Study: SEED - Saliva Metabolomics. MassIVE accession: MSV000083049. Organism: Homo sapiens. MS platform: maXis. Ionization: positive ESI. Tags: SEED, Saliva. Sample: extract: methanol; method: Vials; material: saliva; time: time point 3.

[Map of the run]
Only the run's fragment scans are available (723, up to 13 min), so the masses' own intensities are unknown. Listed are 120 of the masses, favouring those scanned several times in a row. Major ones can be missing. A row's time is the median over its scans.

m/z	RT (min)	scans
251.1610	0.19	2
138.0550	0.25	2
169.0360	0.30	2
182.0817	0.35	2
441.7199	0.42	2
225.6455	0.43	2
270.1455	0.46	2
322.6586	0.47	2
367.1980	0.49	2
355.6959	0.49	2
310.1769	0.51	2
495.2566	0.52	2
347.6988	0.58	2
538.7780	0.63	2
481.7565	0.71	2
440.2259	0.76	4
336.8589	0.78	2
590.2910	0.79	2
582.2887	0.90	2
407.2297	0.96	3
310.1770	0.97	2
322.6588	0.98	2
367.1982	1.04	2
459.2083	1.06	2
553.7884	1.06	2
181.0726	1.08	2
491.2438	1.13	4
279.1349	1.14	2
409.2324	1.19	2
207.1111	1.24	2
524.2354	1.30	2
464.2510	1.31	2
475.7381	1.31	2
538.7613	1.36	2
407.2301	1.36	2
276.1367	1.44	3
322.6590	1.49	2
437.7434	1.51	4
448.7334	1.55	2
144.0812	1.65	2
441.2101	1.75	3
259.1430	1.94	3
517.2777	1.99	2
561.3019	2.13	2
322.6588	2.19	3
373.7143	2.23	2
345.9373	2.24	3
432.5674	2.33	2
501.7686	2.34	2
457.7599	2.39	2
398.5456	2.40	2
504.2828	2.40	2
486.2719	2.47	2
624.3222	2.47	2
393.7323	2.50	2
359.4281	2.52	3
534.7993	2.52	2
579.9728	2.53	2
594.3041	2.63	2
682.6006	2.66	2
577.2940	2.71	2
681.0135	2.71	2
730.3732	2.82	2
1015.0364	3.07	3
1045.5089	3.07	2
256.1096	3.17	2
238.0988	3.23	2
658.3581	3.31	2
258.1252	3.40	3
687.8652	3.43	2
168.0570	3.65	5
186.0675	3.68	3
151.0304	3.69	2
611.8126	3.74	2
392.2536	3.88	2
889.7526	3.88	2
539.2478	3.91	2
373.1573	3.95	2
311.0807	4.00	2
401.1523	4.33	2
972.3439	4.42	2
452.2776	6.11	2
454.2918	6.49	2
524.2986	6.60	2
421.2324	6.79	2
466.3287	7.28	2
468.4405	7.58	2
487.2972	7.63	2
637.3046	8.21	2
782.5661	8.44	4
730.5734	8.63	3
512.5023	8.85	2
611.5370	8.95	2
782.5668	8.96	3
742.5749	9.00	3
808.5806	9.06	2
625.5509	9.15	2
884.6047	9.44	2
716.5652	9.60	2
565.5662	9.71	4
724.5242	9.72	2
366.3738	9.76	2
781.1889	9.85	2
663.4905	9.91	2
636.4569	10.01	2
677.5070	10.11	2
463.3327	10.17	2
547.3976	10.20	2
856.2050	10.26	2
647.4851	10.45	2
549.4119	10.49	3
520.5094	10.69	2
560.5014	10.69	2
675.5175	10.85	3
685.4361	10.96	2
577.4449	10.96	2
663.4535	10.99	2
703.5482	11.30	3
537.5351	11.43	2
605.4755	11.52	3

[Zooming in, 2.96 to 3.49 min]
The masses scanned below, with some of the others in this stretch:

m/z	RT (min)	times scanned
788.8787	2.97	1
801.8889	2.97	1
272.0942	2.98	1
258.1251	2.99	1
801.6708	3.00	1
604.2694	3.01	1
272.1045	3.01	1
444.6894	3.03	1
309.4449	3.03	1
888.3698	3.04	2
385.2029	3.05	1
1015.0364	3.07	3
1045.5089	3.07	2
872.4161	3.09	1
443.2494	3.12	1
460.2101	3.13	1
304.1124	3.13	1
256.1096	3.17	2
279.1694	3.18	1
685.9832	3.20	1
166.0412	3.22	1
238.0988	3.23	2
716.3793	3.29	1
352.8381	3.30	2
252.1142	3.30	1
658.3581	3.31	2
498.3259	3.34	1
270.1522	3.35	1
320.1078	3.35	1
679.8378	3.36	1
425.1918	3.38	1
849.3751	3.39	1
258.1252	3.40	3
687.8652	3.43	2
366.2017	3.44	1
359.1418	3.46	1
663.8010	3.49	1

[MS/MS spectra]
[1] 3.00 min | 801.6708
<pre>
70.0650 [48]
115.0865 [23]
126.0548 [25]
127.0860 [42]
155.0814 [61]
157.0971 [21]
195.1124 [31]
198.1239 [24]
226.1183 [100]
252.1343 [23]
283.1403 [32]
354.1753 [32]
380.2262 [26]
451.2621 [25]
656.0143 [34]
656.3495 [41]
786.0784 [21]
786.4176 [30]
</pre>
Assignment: Fragments with one fitting formula: 115.0865 C5H11N2O+, 70.0650 C4H8N+.

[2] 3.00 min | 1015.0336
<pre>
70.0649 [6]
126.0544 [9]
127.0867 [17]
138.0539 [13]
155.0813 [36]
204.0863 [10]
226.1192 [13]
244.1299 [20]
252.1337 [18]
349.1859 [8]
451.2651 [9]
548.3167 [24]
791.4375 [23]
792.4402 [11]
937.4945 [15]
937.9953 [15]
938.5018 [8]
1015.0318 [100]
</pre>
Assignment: Fragments with one fitting formula: 70.0649 C4H8N+.

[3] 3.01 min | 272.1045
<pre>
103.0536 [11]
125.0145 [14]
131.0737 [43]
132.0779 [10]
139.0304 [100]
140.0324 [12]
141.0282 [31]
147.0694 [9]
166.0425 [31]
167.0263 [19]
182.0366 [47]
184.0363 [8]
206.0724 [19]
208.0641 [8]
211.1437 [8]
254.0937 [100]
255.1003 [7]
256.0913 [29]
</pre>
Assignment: Ion C13H19ClNO3+, likely [M+H]+ of C13H18ClNO3; structure open.
Chance of each structure for C13H18ClNO3 [M+H]+: 2-(3-chlorophenyl)-4-hydroxy-3,5,5-trimethylmorpholin-2-ol, CC1N(O)C(C)(C)COC1(O)c1cccc(Cl)c1, p=0.13; CC(NC(C)(CO)CO)C(=O)c1cccc(Cl)c1 (in silico), p=0.04; other, p=0.83
Fragment ions: m/z 103.0536 C8H7+; m/z 125.0145 C7H6Cl+; m/z 139.0304 C8H8Cl+; m/z 166.0425 C9H9ClN+; m/z 167.0263 C9H8ClO+; m/z 182.0366 C9H9ClNO+ (loss of C4H10O2); m/z 206.0724 C12H13ClN+; m/z 254.0937 C13H17ClNO2+ (loss of H2O)

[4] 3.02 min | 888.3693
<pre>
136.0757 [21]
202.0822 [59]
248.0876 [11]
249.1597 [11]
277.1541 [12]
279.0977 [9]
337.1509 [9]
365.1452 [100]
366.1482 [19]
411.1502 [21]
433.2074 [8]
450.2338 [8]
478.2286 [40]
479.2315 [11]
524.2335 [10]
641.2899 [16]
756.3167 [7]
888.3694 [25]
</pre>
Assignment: Ion C39H54N9O15+, likely [M+H]+ of C39H53N9O15; structure open.
Chance of each structure for C39H53N9O15 [M+H]+: CC(C)CC(NC(=O)C(Cc1ccc(O)cc1)NC(=O)C(CC(N)=O)NC(=O)C(N)CO)C(=O)NC(Cc1ccc(O)cc1)C(=O)NC(CC(=O)O)C(=O)NC(CC(N)=O)C(=O)O (in silico), p=0.15; other, p=0.85
Fragment ions: m/z 136.0757 C8H10NO+; m/z 888.3694 precursor

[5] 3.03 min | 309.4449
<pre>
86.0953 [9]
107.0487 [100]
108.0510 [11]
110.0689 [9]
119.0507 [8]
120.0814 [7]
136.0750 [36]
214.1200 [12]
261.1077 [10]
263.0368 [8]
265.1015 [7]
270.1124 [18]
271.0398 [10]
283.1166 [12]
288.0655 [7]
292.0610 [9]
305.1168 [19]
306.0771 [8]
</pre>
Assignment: Fragments with one fitting formula: 86.0953 C5H12N+.

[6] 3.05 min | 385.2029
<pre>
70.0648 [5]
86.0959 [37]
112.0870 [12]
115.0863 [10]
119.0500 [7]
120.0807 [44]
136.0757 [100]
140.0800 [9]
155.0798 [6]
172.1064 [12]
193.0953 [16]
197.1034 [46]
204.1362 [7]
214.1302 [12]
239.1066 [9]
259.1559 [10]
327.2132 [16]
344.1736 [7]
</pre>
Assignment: Fragments with one fitting formula: 115.0863 C5H11N2O+, 86.0959 C5H12N+, 70.0648 C4H8N+.

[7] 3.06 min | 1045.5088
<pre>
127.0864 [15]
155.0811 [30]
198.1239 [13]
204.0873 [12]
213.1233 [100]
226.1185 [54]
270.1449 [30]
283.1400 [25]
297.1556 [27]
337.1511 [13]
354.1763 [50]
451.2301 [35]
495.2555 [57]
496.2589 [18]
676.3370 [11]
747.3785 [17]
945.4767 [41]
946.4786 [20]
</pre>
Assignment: No annotation.

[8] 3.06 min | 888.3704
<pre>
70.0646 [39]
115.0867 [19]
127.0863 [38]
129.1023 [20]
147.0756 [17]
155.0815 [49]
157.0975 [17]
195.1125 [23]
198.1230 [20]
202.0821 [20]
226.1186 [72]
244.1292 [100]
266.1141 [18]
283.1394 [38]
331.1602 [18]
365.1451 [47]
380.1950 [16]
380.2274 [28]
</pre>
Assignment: Ion C39H54N9O15+, likely [M+H]+ of C39H53N9O15; structure open. This scan alone may not settle the call.
Chance of each structure for C39H53N9O15 [M+H]+: CC(C)CC(NC(=O)C(Cc1ccc(O)cc1)NC(=O)C(CC(N)=O)NC(=O)C(N)CO)C(=O)NC(Cc1ccc(O)cc1)C(=O)NC(CC(=O)O)C(=O)NC(CC(N)=O)C(=O)O (in silico), p=0.10; other, p=0.90
Fragment ions: m/z 70.0646 C4H8N+; m/z 115.0867 C5H11N2O+; m/z 127.0863 C6H11N2O+; m/z 129.1023 C6H13N2O+; m/z 147.0756 C5H11N2O3+; m/z 155.0815 C7H11N2O2+; m/z 157.0975 C7H13N2O2+; m/z 195.1125 C10H15N2O2+; m/z 226.1186 C10H16N3O3+

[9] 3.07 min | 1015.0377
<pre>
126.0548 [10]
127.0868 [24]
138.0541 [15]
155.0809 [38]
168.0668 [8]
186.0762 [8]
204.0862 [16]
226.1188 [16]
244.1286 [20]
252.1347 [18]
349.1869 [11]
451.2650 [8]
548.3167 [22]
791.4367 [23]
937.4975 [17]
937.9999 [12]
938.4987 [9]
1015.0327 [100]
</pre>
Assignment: Not annotated.

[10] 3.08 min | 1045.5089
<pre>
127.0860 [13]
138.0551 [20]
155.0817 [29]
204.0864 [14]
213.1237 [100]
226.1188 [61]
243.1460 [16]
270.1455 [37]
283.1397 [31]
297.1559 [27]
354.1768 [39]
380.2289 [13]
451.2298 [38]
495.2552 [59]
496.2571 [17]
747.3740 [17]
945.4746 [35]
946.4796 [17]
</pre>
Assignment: Unknown.

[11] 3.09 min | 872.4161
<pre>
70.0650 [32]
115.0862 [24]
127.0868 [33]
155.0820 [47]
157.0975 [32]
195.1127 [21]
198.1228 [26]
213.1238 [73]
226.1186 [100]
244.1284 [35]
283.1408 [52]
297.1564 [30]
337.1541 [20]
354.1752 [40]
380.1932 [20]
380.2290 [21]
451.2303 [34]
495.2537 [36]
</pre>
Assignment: Fragments with one fitting formula: 115.0862 C5H11N2O+, 70.0650 C4H8N+.

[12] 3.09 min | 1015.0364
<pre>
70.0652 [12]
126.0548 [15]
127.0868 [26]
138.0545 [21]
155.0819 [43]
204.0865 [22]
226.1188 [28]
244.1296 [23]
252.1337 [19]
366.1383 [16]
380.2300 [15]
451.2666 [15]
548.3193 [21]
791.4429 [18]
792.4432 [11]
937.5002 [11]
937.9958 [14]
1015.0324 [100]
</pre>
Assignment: Fragments with one fitting formula: 70.0652 C4H8N+.

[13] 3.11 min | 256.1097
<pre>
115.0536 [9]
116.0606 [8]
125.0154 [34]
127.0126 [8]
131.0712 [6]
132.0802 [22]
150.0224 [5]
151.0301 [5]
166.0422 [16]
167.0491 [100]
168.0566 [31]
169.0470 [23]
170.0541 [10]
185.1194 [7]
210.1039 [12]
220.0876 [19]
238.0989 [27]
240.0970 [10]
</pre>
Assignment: Tentative composition C13H19ClNO2+. This ion alone may not settle the call.
Fragment ions: m/z 115.0536 C9H7+; m/z 125.0154 C7H6Cl+; m/z 132.0802 C9H10N+; m/z 151.0301 C9H8Cl+; m/z 166.0422 C9H9ClN+ (loss of C4H10O2); m/z 168.0566 C9H11ClN+ (loss of C4H8O2); m/z 210.1039 C12H17ClN+ (loss of CH2O2); m/z 220.0876 C13H15ClN+ (loss of 2 H2O); m/z 238.0989 C13H17ClNO+ (loss of H2O)

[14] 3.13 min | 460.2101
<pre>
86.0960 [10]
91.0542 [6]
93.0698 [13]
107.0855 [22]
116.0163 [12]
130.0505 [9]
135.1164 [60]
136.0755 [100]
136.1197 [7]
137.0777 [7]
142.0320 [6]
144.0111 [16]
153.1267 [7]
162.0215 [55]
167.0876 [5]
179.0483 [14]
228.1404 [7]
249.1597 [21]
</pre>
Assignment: Ion formula C20H34N3O7S+; adduct and structure open. Likely class: Carboxylic acids and derivatives.
Fragment ions: m/z 86.0960 C5H12N+; m/z 91.0542 C7H7+; m/z 93.0698 C7H9+; m/z 107.0855 C8H11+; m/z 116.0163 C4H6NOS+; m/z 130.0505 C5H8NO3+; m/z 135.1164 C10H15+; m/z 136.0755 C8H10NO+; m/z 142.0320 C6H8NOS+; m/z 144.0111 C5H6NO2S+; m/z 153.1267 C10H17O+; m/z 162.0215 C5H8NO3S+; m/z 167.0876 C10H15S+; m/z 249.1597 C14H21N2O2+

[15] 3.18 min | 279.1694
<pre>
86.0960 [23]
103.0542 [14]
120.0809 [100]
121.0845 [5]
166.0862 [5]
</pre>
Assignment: [M+H]+ of C15H22N2O3; a weak lead is H-Phe-Leu-OH, CC(C)CC(NC(=O)C(N)Cc1ccccc1)C(=O)O or something close to it. Likely class: Carboxylic acids and derivatives.
Fragment ions: m/z 86.0960 C5H12N+; m/z 103.0542 C8H7+; m/z 120.0809 C8H10N+; m/z 166.0862 C9H12NO2+

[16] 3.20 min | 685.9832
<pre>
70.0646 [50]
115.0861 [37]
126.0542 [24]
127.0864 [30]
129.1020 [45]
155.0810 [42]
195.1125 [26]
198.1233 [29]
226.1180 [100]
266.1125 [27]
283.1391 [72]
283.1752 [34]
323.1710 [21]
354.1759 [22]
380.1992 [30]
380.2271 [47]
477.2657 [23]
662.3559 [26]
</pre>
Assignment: Fragments with one fitting formula: 115.0861 C5H11N2O+, 70.0646 C4H8N+.

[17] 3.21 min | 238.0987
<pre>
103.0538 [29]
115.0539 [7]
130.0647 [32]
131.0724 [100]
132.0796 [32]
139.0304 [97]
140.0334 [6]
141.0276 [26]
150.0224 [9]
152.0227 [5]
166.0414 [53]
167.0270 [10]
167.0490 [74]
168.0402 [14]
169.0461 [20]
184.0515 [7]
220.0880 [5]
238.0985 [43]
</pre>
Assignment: Ion formula C13H17ClNO+; adduct and structure open.
Fragment ions: m/z 103.0538 C8H7+; m/z 115.0539 C9H7+; m/z 130.0647 C9H8N+; m/z 132.0796 C9H10N+; m/z 139.0304 C8H8Cl+ (loss of C5H9NO); m/z 166.0414 C9H9ClN+ (loss of C4H8O); m/z 167.0270 C9H8ClO+ (loss of C4H9N); m/z 184.0515 C9H11ClNO+ (loss of C4H6); m/z 220.0880 C13H15ClN+ (loss of H2O); m/z 238.0985 precursor

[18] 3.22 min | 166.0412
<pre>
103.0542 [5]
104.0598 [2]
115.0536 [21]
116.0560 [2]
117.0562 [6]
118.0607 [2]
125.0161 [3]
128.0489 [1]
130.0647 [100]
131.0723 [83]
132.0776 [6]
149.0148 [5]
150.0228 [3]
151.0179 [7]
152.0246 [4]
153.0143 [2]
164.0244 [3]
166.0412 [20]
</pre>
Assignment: Tentative composition C9H9ClN+. Possibly formed in the source.
Fragment ions: m/z 103.0542 C8H7+ (loss of CH2ClN); m/z 115.0536 C9H7+ (loss of H2ClN); m/z 130.0647 C9H8N+ (loss of HCl); m/z 149.0148 C9H6Cl+ (loss of NH3); m/z 166.0412 precursor

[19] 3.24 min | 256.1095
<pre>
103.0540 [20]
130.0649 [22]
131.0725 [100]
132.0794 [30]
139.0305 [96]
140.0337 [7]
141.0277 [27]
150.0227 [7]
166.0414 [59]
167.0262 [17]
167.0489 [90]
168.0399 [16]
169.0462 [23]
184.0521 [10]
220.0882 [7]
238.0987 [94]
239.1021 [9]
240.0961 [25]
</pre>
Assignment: Level 3: C13H18ClNO2 | [M+H]+ | Radafaxine or isomer | N1C(C)C(O)(c2cccc(Cl)c2)OCC1(C)C. Belongs to Organoheterocyclic compounds > Oxazinanes.
Fragment ions: m/z 103.0540 C8H7+; m/z 130.0649 C9H8N+; m/z 132.0794 C9H10N+; m/z 139.0305 C8H8Cl+; m/z 166.0414 C9H9ClN+ (loss of C4H10O2); m/z 167.0262 C9H8ClO+ (loss of C4H11NO); m/z 184.0521 C9H11ClNO+ (loss of C4H8O); m/z 220.0882 C13H15ClN+ (loss of 2 H2O); m/z 238.0987 C13H17ClNO+ (loss of H2O)

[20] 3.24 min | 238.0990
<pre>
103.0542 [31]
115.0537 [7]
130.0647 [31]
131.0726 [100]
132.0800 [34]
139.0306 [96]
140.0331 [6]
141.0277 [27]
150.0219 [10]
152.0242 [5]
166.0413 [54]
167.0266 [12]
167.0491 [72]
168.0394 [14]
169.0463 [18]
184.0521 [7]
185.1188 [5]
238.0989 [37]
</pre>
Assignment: Comes out with scan 19, and together they fit one molecule, C13H18ClNO2, as [M+H]+ there and [M+H-H2O]+ here. That would make the ion C13H17ClNO+.
Fragment ions: m/z 103.0542 C8H7+; m/z 115.0537 C9H7+; m/z 130.0647 C9H8N+; m/z 132.0800 C9H10N+; m/z 139.0306 C8H8Cl+ (loss of C5H9NO); m/z 166.0413 C9H9ClN+ (loss of C4H8O); m/z 167.0266 C9H8ClO+ (loss of C4H9N); m/z 184.0521 C9H11ClNO+ (loss of C4H6); m/z 238.0989 precursor

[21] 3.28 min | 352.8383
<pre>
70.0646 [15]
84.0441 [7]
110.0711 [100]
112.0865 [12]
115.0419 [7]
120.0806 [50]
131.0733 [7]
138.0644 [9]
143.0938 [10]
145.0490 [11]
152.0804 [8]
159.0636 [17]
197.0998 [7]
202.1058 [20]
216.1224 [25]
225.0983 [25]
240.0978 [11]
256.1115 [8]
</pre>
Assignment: Fragments with one fitting formula: 70.0646 C4H8N+.

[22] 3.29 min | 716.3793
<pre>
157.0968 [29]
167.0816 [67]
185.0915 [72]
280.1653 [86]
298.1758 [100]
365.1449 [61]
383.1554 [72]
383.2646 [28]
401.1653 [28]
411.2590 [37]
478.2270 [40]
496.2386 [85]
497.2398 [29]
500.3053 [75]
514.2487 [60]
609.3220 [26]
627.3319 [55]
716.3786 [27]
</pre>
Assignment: Ion C31H54N7O12+, likely [M+H]+ of C31H53N7O12; structure open.
Fragment ions: m/z 157.0968 C7H13N2O2+; m/z 167.0816 C8H11N2O2+; m/z 185.0915 C8H13N2O3+; m/z 280.1653 C14H22N3O3+; m/z 609.3220 C28H45N6O9+; m/z 627.3319 C28H47N6O10+ (loss of C3H7NO2); m/z 716.3786 precursor

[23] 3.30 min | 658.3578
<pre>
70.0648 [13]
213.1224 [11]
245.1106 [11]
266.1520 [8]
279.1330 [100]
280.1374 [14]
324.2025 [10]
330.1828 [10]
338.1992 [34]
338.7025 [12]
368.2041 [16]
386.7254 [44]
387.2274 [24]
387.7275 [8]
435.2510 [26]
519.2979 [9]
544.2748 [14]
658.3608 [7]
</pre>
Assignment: Tentative composition C32H48N7O8+. The call may need more than this one scan.
Fragment ions: m/z 70.0648 C4H8N+; m/z 245.1106 C5H17N4O7+; m/z 544.2748 C27H38N5O7+; m/z 658.3608 precursor

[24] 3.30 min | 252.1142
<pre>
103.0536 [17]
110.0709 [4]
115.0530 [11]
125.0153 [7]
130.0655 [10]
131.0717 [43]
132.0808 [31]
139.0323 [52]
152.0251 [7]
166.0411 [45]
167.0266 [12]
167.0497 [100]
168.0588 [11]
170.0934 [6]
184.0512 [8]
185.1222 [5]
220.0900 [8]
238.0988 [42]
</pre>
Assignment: Candidate ion formulas, none certain: C14H19ClNO+ 0.31. Fragments with one fitting formula: 130.0655 C9H8N+.

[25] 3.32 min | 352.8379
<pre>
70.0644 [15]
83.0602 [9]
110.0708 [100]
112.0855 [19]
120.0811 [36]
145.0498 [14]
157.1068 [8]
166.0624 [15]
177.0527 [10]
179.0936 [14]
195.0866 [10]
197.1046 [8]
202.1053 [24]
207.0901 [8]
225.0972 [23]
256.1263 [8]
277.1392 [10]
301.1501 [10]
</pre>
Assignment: Fragments with one fitting formula: 120.0811 C8H10N+, 70.0644 C4H8N+.

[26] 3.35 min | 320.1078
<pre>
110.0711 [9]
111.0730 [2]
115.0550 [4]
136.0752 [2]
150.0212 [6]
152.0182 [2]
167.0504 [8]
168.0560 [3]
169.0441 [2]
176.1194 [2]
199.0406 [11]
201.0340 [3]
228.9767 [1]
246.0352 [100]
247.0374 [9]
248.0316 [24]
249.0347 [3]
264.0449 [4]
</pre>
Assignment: Candidate ion formulas, none certain: C15H18N3O3S+ 0.08.

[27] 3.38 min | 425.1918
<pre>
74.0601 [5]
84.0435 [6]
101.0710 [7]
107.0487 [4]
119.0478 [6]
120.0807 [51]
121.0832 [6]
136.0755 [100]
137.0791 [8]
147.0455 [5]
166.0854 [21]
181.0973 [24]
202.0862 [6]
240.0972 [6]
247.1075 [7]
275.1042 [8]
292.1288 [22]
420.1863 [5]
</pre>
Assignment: Candidate ion formulas, none certain: C19H26N6NaO4+ 0.41; C20H29N2O8+ 0.15. Fragments with one fitting formula: 101.0710 C4H9N2O+.

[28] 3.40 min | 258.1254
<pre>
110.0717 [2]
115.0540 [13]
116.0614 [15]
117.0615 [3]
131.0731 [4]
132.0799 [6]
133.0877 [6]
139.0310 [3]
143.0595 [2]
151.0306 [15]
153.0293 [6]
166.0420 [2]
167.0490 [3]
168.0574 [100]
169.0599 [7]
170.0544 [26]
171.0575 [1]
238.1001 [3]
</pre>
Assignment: Ion C13H21ClNO2+, likely [M+H]+ of C13H20ClNO2; structure open.
Chance of each structure for C13H20ClNO2 [M+H]+: CC(NC(C)(C)CO)C(O)c1cccc(Cl)c1, p=0.39; other, p=0.61
Fragment ions: m/z 115.0540 C9H7+; m/z 132.0799 C9H10N+; m/z 168.0574 C9H11ClN+ (loss of C4H10O2)

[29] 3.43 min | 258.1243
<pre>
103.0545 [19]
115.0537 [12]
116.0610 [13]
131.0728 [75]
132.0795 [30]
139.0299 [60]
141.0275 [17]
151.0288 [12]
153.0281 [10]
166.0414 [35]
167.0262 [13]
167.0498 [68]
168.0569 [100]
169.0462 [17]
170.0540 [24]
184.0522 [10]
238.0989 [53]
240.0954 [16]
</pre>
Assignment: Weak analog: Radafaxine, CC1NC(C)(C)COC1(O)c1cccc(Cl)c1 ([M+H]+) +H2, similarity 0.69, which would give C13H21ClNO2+. Candidate ion formulas, none certain: C14H16N3O2+ 0.78; C13H21ClNO2+ 0.20. If right, neutral C14H15N3O2, [M+H]+. Under C14H16N3O2+: fragments: 167.0498 C12H7O+, 132.0795 C9H10N+, 115.0537 C9H7+, 103.0545 C8H7+.

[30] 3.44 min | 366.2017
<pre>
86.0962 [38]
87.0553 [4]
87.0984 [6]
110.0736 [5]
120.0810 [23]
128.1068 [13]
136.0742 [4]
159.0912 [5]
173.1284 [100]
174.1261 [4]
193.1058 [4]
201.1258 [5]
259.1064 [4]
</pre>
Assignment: [M+H]+ of C18H27N3O5; a weak lead is Ser-Leu-Phe, CC(C)CC(NC(=O)C(N)CO)C(=O)NC(Cc1ccccc1)C(=O)O or something close to it. Likely class: Polypeptides.
Chance of each structure for C18H27N3O5 [M+H]+: Ser-Leu-Phe, CC(C)CC(NC(=O)C(N)CO)C(=O)NC(Cc1ccccc1)C(=O)O, p=0.26; Ser-Ile-Phe, CCC(C)C(NC(=O)C(N)CO)C(=O)NC(Cc1ccccc1)C(=O)O, p=0.07; other, p=0.67
Fragment ions: m/z 86.0962 C5H12N+; m/z 120.0810 C8H10N+; m/z 128.1068 C7H14NO+; m/z 159.0912 C10H11N2+; m/z 173.1284 C8H17N2O2+

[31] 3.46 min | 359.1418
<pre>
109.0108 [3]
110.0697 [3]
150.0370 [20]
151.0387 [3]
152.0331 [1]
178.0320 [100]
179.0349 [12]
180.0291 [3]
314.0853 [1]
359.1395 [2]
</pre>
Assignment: [M+H]+ of C19H22N2O3S; a weak lead is CNCCN1C(=O)C(O)C(c2ccc(OC)cc2)Sc2ccccc21 or something close to it. Likely class: Benzothiazepines.
Chance of each structure for C19H22N2O3S [M+H]+: CNCCN1C(=O)C(O)C(c2ccc(OC)cc2)Sc2ccccc21, p=0.31; Deacetyl-O-demethyldiltiazem, CN(C)CCN1C(=O)C(O)C(c2ccc(O)cc2)Sc2ccccc21, p=0.24; other, p=0.45
Fragment ions: m/z 150.0370 C8H8NS+; m/z 178.0320 C9H8NOS+; m/z 359.1395 precursor

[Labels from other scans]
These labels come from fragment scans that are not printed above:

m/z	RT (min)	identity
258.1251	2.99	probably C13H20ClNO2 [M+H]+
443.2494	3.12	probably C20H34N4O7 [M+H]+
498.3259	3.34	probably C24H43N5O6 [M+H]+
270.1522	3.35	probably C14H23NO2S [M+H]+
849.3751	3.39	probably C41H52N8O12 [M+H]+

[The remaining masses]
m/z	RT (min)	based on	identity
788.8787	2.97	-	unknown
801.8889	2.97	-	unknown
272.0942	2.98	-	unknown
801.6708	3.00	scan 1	unknown
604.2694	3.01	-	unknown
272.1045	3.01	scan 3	probably C13H18ClNO3 [M+H]+
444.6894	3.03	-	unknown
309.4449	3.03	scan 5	unknown
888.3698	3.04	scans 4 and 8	probably C39H53N9O15 [M+H]+
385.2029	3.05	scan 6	unknown
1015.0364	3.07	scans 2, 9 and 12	unknown
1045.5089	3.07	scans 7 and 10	unknown
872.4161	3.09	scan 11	unknown
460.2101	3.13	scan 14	C20H34N3O7S+
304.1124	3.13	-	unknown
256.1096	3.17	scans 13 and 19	tentatively Radafaxine or an isomer, C13H18ClNO2 [M+H]+
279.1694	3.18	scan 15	tentatively H-Phe-Leu-OH or an isomer, C15H22N2O3 [M+H]+
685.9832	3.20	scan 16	unknown
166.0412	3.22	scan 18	tentatively C9H9ClN+
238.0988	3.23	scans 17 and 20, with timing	probably [M+H-H2O]+ of the molecule that gives 256.1096 (tentatively Radafaxine or an isomer)
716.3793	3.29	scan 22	probably C31H53N7O12 [M+H]+
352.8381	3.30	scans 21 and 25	unknown
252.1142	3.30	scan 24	unknown
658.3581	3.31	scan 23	tentatively C32H48N7O8+
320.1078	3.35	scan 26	unknown
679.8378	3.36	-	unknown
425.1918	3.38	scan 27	unknown
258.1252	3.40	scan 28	probably C13H20ClNO2 [M+H]+
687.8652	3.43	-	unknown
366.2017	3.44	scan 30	tentatively Ser-Leu-Phe or an isomer, C18H27N3O5 [M+H]+
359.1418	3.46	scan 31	tentatively CNCCN1C(=O)C(O)C(c2ccc(OC)cc2)Sc2ccccc21 or an isomer, C19H22N2O3S [M+H]+
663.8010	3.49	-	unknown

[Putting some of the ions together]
- At 3.17 min, 2 masses probably come from one molecule, tentatively Radafaxine or an isomer (C13H18ClNO2): 256.1096 [M+H]+ and 238.0988 [M+H-H2O]+.